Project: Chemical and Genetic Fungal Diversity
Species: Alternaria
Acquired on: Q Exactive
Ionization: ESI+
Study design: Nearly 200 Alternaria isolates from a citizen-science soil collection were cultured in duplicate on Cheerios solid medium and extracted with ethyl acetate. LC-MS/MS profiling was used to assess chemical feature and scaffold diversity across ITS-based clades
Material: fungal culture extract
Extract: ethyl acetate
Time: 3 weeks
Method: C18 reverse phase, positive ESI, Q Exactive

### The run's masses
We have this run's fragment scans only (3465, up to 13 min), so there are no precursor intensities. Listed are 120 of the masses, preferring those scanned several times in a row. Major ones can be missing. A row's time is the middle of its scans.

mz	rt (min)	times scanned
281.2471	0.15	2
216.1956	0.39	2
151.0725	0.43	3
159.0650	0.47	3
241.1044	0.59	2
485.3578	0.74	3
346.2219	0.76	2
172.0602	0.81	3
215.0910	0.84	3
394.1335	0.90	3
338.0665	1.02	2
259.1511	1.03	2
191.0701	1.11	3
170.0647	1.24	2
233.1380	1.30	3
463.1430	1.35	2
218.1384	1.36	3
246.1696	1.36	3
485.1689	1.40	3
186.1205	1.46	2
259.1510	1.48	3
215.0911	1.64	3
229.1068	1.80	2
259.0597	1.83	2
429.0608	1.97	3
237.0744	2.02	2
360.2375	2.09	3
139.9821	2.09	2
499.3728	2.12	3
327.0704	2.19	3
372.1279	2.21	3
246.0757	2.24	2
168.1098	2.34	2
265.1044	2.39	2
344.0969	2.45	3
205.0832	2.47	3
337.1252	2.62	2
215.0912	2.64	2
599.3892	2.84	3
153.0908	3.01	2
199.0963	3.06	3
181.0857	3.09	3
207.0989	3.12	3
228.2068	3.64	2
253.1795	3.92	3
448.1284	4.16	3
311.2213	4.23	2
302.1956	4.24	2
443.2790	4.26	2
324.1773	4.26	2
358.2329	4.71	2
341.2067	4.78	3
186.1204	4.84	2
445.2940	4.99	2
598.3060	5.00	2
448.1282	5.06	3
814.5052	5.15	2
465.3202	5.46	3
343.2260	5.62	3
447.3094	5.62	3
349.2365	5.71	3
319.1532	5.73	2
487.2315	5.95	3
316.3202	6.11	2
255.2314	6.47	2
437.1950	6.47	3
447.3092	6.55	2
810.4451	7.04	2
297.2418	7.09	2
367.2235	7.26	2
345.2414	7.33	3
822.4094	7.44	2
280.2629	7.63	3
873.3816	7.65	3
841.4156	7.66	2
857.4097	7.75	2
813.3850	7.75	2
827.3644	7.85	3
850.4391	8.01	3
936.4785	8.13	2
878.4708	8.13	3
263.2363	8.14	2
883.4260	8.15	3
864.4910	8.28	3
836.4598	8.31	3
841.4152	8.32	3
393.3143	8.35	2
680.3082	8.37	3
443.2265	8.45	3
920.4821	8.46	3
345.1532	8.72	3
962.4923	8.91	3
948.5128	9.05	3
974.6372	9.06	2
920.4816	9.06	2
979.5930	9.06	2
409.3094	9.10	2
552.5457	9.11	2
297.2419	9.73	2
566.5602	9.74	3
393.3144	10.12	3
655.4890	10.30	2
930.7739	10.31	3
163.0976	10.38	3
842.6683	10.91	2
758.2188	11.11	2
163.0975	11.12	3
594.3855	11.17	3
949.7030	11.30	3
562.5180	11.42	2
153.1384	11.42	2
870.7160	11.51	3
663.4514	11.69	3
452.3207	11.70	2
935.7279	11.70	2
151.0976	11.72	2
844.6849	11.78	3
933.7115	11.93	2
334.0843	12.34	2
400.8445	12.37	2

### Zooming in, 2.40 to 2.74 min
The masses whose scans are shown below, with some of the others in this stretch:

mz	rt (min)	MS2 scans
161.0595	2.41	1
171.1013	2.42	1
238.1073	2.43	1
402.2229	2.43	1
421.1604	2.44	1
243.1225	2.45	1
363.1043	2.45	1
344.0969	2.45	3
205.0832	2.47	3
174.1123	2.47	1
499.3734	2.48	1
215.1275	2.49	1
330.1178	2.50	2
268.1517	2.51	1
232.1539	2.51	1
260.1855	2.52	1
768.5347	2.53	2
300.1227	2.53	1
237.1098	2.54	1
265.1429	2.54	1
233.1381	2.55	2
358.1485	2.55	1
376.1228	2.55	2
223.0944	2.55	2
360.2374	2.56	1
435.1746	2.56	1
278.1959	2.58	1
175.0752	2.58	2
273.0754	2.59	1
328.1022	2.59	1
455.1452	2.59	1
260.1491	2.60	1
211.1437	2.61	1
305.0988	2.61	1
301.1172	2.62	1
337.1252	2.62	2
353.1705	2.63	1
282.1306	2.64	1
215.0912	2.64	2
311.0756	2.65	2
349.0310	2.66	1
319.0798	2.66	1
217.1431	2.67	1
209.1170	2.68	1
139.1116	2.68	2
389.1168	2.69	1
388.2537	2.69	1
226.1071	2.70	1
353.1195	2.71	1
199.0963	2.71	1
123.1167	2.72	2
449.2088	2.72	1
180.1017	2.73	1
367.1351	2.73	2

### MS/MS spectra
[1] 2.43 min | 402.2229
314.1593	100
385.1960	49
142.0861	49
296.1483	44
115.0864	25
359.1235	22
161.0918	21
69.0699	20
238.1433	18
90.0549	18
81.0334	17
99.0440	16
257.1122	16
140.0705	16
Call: Best ion formula, uncertain: C18H32N3O7+. Confidence 0.90.
Annotated peaks: 69.0699 C5H9+; 81.0334 C5H5O+; 90.0549 C3H8NO2+; 99.0440 C5H7O2+; 115.0864 C5H11N2O+; 140.0705 C7H10NO2+; 142.0861 C7H12NO2+; 161.0918 C6H13N2O3+; 238.1433 C13H20NO3+; 257.1122 C11H17N2O5+; 296.1483 C15H22NO5+; 314.1593 C15H24NO6+ (loss of C3H8N2O); 385.1960 C18H29N2O7+ (loss of NH3)

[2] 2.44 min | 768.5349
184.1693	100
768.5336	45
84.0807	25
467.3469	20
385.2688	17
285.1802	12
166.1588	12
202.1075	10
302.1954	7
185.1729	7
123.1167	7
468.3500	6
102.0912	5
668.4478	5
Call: Low-mass fragments fit 166.1588 C11H20N+, 123.1167 C9H15+, 102.0912 C5H12NO+, 84.0807 C5H10N+. Commonly read as 84.0807 (lysine or pipecolate immonium), though other structures fit.

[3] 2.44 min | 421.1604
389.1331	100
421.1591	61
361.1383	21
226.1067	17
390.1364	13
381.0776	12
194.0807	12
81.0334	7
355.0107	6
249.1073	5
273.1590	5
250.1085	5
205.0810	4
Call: Low-mass fragments fit 81.0334 C5H5O+. Candidate ion formulas, none certain: C20H25N2O8+, score 0.17.

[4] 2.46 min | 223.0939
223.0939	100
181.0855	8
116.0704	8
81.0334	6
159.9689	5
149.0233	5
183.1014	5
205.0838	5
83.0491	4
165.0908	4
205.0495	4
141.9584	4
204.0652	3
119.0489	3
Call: Best ion formula, uncertain: C10H16NaO4+. Confidence 0.68.
Ranked candidates for C10H16O4 [M+Na]+: Camphoric acid, CC1(C(=O)O)CCC(C(=O)O)C1(C)C 10%; other 90%
Annotated peaks: 81.0334 C5H5O+; 83.0491 C5H7O+; 119.0489 C8H7O+; 165.0908 C10H13O2+; 181.0855 C10H13O3+; 183.1014 C10H15O3+ (loss of HNaO); 205.0838 C10H14NaO3+ (loss of H2O); 223.0939 C10H16NaO4+ (precursor)

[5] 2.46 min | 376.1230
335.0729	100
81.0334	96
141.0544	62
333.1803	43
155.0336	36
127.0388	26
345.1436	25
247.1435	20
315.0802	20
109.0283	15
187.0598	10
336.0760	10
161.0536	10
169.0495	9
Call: C15H22NO10+; most likely C15H18O10 as [M+NH4]+. No structure assigned. Confidence 0.71.
Annotated peaks: 81.0334 C5H5O+; 109.0283 C6H5O2+; 127.0388 C6H7O3+; 141.0544 C7H9O3+; 155.0336 C7H7O4+; 169.0495 C8H9O4+; 187.0598 C8H11O5+

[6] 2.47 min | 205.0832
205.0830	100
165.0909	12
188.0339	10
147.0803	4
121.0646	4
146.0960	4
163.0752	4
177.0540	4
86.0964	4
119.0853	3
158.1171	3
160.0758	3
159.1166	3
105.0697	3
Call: Low-mass fragments fit 165.0909 C10H13O2+, 121.0646 C8H9O+, 119.0853 C9H11+, 105.0697 C8H9+, 86.0964 C5H12N+. Commonly read as 86.0964 (leucine or isoleucine immonium), though other structures fit.

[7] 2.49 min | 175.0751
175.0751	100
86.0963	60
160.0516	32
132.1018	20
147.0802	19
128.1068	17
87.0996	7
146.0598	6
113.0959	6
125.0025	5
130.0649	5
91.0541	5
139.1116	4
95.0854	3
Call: Losses from the precursor: CO to 147.0802. Low-mass fragments fit 130.0649 C9H8N+, 128.1068 C7H14NO+, 113.0959 C7H13O+, 95.0854 C7H11+, 91.0541 C7H7+, 86.0963 C5H12N+. Commonly read as 86.0963 (leucine or isoleucine immonium), though other structures fit.

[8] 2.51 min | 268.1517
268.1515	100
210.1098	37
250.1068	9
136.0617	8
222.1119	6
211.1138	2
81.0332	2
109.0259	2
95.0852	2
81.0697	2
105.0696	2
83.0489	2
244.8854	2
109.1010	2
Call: C12H23NNaO4+; most likely C12H23NO4 as [M+Na]+. No structure assigned. Another ion of the same compound would help confirm this. Confidence 0.88.
Annotated peaks: 81.0332 C5H5O+; 81.0697 C6H9+; 83.0489 C5H7O+; 95.0852 C7H11+; 105.0696 C8H9+; 109.0259 C4H6NaO2+; 109.1010 C8H13+; 210.1098 C9H17NNaO3+ (loss of C3H6O); 268.1515 C12H23NNaO4+ (precursor)

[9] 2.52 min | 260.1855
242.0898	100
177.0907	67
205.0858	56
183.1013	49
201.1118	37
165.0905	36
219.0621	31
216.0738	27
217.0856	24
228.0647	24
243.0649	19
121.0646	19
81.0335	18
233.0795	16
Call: Best ion formula, uncertain: C13H26NO4+.

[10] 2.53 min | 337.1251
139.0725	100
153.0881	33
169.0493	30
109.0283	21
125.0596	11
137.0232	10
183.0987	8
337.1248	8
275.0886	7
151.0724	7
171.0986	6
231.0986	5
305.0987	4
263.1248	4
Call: Best ion formula, uncertain: C15H22NaO7+. Another ion of the same compound would help confirm this. Confidence 0.87.
Annotated peaks: 109.0283 C6H5O2+; 125.0596 C7H9O2+; 137.0232 C7H5O3+; 139.0725 C6H12NaO2+; 151.0724 C7H12NaO2+; 153.0881 C7H14NaO2+; 169.0493 C8H9O4+; 171.0986 C7H16NaO3+; 183.0987 C8H16NaO3+; 231.0986 C12H16NaO3+; 263.1248 C13H20NaO4+ (loss of C2H2O3); 275.0886 C13H16NaO5+ (loss of C2H6O2); 305.0987 C14H18NaO6+ (loss of CH4O); 337.1248 C15H22NaO7+ (precursor)

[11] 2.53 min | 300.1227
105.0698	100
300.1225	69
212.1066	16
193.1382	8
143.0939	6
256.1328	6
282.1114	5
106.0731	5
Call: C17H18NO4+; most likely C17H17NO4 as [M+H]+. No structure assigned. Confidence 0.74.
Annotated peaks: 105.0698 C8H9+; 212.1066 C14H14NO+ (loss of C3H4O3); 256.1328 C16H18NO2+ (loss of CO2); 282.1114 C17H16NO3+ (loss of H2O); 300.1225 C17H18NO4+ (precursor)

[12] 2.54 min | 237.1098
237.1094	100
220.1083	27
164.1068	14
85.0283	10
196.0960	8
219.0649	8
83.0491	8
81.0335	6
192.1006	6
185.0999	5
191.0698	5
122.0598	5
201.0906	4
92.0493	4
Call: Best ion formula, uncertain: C11H18NaO4+. Another ion of the same compound would help confirm this.

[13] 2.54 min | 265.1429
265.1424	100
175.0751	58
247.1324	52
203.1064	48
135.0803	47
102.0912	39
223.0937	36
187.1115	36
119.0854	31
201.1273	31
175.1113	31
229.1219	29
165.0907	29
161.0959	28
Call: Losses from the precursor: H2O to 247.1324, 2 H2O to 229.1219, CH2O2 + H2O to 201.1273, C6H10O4 to 119.0854. Low-mass fragments fit 135.0803 C9H11O+, 119.0854 C9H11+, 102.0912 C5H12NO+.

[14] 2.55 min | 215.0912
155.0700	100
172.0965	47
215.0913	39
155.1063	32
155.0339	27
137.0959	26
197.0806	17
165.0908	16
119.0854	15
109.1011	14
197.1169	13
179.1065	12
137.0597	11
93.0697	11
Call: C10H15O5+; most likely C10H14O5 as [M+H]+. No structure assigned. Confidence 0.88.
Annotated peaks: 93.0697 C7H9+; 109.1011 C8H13+; 119.0854 C9H11+ (loss of CH4O5); 137.0597 C8H9O2+ (loss of C2H6O3); 137.0959 C9H13O+ (loss of CH2O4); 155.0339 C7H7O4+ (loss of C3H8O); 155.0700 C8H11O3+ (loss of C2H4O2); 197.0806 C10H13O4+ (loss of H2O); 215.0913 C10H15O5+ (precursor)

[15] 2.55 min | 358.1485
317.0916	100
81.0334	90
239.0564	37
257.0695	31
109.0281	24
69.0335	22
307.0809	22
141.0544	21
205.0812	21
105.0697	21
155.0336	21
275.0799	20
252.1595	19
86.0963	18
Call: Low-mass fragments fit 155.0336 C7H7O4+, 141.0544 C7H9O3+, 109.0281 C6H5O2+, 105.0697 C8H9+, 86.0963 C5H12N+, 81.0334 C5H5O+, 69.0335 C4H5O+. Commonly read as 86.0963 (leucine or isoleucine immonium), though other structures fit.

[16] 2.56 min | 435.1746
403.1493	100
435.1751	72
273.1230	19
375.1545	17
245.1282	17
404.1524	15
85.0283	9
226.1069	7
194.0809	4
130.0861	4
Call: Losses from the precursor: CH4O to 403.1493, C2H4O2 to 375.1545, C6H10O5 to 273.1230. Low-mass fragments fit 85.0283 C4H5O2+. Candidate ion formulas, none certain: C21H27N2O8+, score 0.10.

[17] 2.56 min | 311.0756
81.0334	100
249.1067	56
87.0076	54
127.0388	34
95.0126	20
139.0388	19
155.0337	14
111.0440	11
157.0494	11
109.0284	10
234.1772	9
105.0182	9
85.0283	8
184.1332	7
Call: C14H15O8+; most likely C14H14O8 as [M+H]+. No structure assigned. Confidence 0.77.
Annotated peaks: 81.0334 C5H5O+; 85.0283 C4H5O2+; 87.0076 C3H3O3+; 95.0126 C5H3O2+; 105.0182 C3H5O4+; 109.0284 C6H5O2+; 111.0440 C6H7O2+; 127.0388 C6H7O3+; 139.0388 C7H7O3+; 155.0337 C7H7O4+; 157.0494 C7H9O4+

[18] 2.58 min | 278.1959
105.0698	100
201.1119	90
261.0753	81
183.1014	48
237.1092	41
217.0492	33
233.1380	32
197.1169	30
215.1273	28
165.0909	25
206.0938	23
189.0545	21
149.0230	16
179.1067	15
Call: Ion formula C13H28NO5+; adduct and structure open. Another ion of the same compound would help confirm this. Confidence 0.93.
Annotated peaks: 105.0698 C8H9+; 165.0909 C10H13O2+; 179.1067 C11H15O2+; 183.1014 C10H15O3+; 197.1169 C11H17O3+; 201.1119 C10H17O4+; 215.1273 C11H19O4+; 233.1380 C11H21O5+ (loss of C2H7N)

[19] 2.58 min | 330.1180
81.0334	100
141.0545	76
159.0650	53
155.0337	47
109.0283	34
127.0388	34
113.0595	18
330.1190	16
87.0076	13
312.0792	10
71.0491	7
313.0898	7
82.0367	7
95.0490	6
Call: Ion formula C14H20NO8+; adduct and structure open. Confidence 1.00.
Annotated peaks: 71.0491 C4H7O+; 81.0334 C5H5O+; 87.0076 C3H3O3+; 95.0490 C6H7O+; 109.0283 C6H5O2+; 113.0595 C6H9O2+; 127.0388 C6H7O3+; 141.0545 C7H9O3+; 155.0337 C7H7O4+; 159.0650 C7H11O4+; 330.1190 C14H20NO8+ (precursor)

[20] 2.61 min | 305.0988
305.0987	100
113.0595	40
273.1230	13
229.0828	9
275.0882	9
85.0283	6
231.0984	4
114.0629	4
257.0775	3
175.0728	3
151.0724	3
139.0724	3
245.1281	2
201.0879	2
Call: Best ion formula, uncertain: C14H18NaO6+. Another ion of the same compound would help confirm this. Confidence 0.85.
Annotated peaks: 85.0283 C4H5O2+; 113.0595 C6H9O2+; 139.0724 C6H12NaO2+; 151.0724 C7H12NaO2+; 175.0728 C9H12NaO2+; 201.0879 C11H14NaO2+; 229.0828 C12H14NaO3+ (loss of C2H4O3); 231.0984 C12H16NaO3+ (loss of C2H2O3); 257.0775 C13H14NaO4+ (loss of CH4O2); 275.0882 C13H16NaO5+ (loss of CH2O); 305.0987 C14H18NaO6+ (precursor)

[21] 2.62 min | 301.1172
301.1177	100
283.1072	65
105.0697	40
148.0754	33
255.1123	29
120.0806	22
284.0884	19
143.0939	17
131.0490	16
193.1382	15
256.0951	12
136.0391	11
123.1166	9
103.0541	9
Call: Ion formula C16H17N2O4+; adduct and structure open. Confidence 1.00.
Annotated peaks: 103.0541 C8H7+; 105.0697 C8H9+; 120.0806 C8H10N+; 131.0490 C9H7O+; 136.0391 C7H6NO2+; 148.0754 C9H10NO+; 255.1123 C15H15N2O2+ (loss of CH2O2); 283.1072 C16H15N2O3+ (loss of H2O); 301.1177 C16H17N2O4+ (precursor)

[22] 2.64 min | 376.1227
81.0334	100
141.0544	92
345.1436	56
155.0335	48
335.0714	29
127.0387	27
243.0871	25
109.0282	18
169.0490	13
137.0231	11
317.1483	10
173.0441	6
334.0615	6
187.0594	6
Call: C15H22NO10+; most likely C15H18O10 as [M+NH4]+. No structure assigned. Confidence 0.82.
Annotated peaks: 81.0334 C5H5O+; 109.0282 C6H5O2+; 127.0387 C6H7O3+; 137.0231 C7H5O3+; 141.0544 C7H9O3+; 155.0335 C7H7O4+; 169.0490 C8H9O4+; 173.0441 C7H9O5+; 187.0594 C8H11O5+

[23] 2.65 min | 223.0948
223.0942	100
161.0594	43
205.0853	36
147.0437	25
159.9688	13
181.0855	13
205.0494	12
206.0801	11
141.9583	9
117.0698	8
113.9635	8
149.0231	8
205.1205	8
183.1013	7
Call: Losses from the precursor: H2O to 205.0853, C2H2O to 181.0855. Low-mass fragments fit 117.0698 C9H9+.

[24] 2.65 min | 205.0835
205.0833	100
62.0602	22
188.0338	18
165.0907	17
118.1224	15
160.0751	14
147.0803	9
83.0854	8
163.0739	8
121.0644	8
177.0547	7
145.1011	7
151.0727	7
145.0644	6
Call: Best ion formula, uncertain: C10H14NaO3+.

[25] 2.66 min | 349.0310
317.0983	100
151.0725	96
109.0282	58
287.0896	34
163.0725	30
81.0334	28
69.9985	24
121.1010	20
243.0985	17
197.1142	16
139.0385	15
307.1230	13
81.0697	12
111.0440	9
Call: Appears at about the same time as scan 17, and the two masses fit one molecule, C14H14O8, as [M+H]+ there and [M+K]+ here. So this ion is probably C14H14KO8+.

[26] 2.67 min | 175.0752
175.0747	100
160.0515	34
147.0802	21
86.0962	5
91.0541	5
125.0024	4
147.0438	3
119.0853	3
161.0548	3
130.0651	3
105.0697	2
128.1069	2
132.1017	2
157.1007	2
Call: Losses from the precursor: CO to 147.0802. Low-mass fragments fit 130.0651 C9H8N+, 128.1069 C7H14NO+, 119.0853 C9H11+, 105.0697 C8H9+, 91.0541 C7H7+, 86.0962 C5H12N+.

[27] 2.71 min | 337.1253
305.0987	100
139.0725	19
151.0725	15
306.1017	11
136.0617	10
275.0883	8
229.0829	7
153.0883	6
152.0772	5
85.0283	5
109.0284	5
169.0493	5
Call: Best ion formula, uncertain: C15H22NaO7+. Confidence 0.62.
Annotated peaks: 85.0283 C4H5O2+; 109.0284 C6H5O2+; 139.0725 C6H12NaO2+; 151.0725 C7H12NaO2+; 153.0883 C7H14NaO2+; 169.0493 C8H9O4+; 229.0829 C12H14NaO3+; 275.0883 C13H16NaO5+ (loss of C2H6O2); 305.0987 C14H18NaO6+ (loss of CH4O)

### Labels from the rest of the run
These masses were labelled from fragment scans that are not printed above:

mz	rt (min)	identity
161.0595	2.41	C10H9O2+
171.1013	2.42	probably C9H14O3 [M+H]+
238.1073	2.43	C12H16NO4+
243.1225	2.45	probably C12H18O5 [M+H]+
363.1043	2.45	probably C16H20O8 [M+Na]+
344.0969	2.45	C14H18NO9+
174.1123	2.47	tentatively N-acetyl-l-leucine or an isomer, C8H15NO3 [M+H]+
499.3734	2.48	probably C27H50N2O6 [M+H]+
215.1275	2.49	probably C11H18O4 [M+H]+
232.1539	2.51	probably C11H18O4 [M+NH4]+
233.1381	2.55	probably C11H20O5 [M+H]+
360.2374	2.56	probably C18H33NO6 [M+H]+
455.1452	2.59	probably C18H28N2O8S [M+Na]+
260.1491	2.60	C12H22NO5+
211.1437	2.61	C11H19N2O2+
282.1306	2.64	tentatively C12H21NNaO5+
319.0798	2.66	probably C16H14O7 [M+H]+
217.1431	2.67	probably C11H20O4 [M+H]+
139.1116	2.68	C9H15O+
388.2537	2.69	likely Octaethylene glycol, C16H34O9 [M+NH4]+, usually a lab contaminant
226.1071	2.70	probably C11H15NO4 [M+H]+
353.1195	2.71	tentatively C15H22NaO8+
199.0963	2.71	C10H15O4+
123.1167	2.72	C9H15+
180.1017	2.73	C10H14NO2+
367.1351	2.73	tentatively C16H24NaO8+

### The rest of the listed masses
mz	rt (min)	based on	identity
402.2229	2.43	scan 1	tentatively C18H32N3O7+
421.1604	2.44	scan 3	unknown
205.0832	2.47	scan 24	tentatively C10H14NaO3+
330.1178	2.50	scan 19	C14H20NO8+
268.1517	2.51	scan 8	probably C12H23NO4 [M+Na]+
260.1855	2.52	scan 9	tentatively C13H26NO4+
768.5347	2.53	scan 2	unknown
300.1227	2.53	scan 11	probably C17H17NO4 [M+H]+
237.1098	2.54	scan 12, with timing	probably [M+Na]+ of the molecule that gives 232.1539 (C11H18O4)
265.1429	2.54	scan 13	unknown
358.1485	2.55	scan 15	unknown
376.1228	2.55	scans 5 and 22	probably C15H18O10 [M+NH4]+
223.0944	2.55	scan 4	tentatively C10H16NaO4+
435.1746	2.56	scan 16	unknown
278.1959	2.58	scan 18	probably C13H28NO5+
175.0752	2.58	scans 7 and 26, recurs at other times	unknown (perhaps background, or a peak's tail)
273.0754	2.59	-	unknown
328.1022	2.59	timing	probably [M+NH4]+ of the molecule that gives 311.0756 (C14H14O8)
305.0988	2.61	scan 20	tentatively C14H18NaO6+
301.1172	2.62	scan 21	C16H17N2O4+
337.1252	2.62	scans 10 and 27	tentatively C15H22NaO7+
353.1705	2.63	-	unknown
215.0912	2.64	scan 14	probably C10H14O5 [M+H]+
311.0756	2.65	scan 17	probably C14H14O8 [M+H]+
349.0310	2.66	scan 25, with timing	probably [M+K]+ of the molecule that gives 311.0756 (C14H14O8)
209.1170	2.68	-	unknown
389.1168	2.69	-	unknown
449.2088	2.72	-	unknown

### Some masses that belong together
- At 2.51 min, 2 masses probably come from one molecule, C11H18O4: 232.1539 [M+NH4]+ and 237.1098 [M+Na]+.
- At 2.65 min, 3 masses probably come from one molecule, C14H14O8: 311.0756 [M+H]+, 328.1022 [M+NH4]+ and 349.0310 [M+K]+.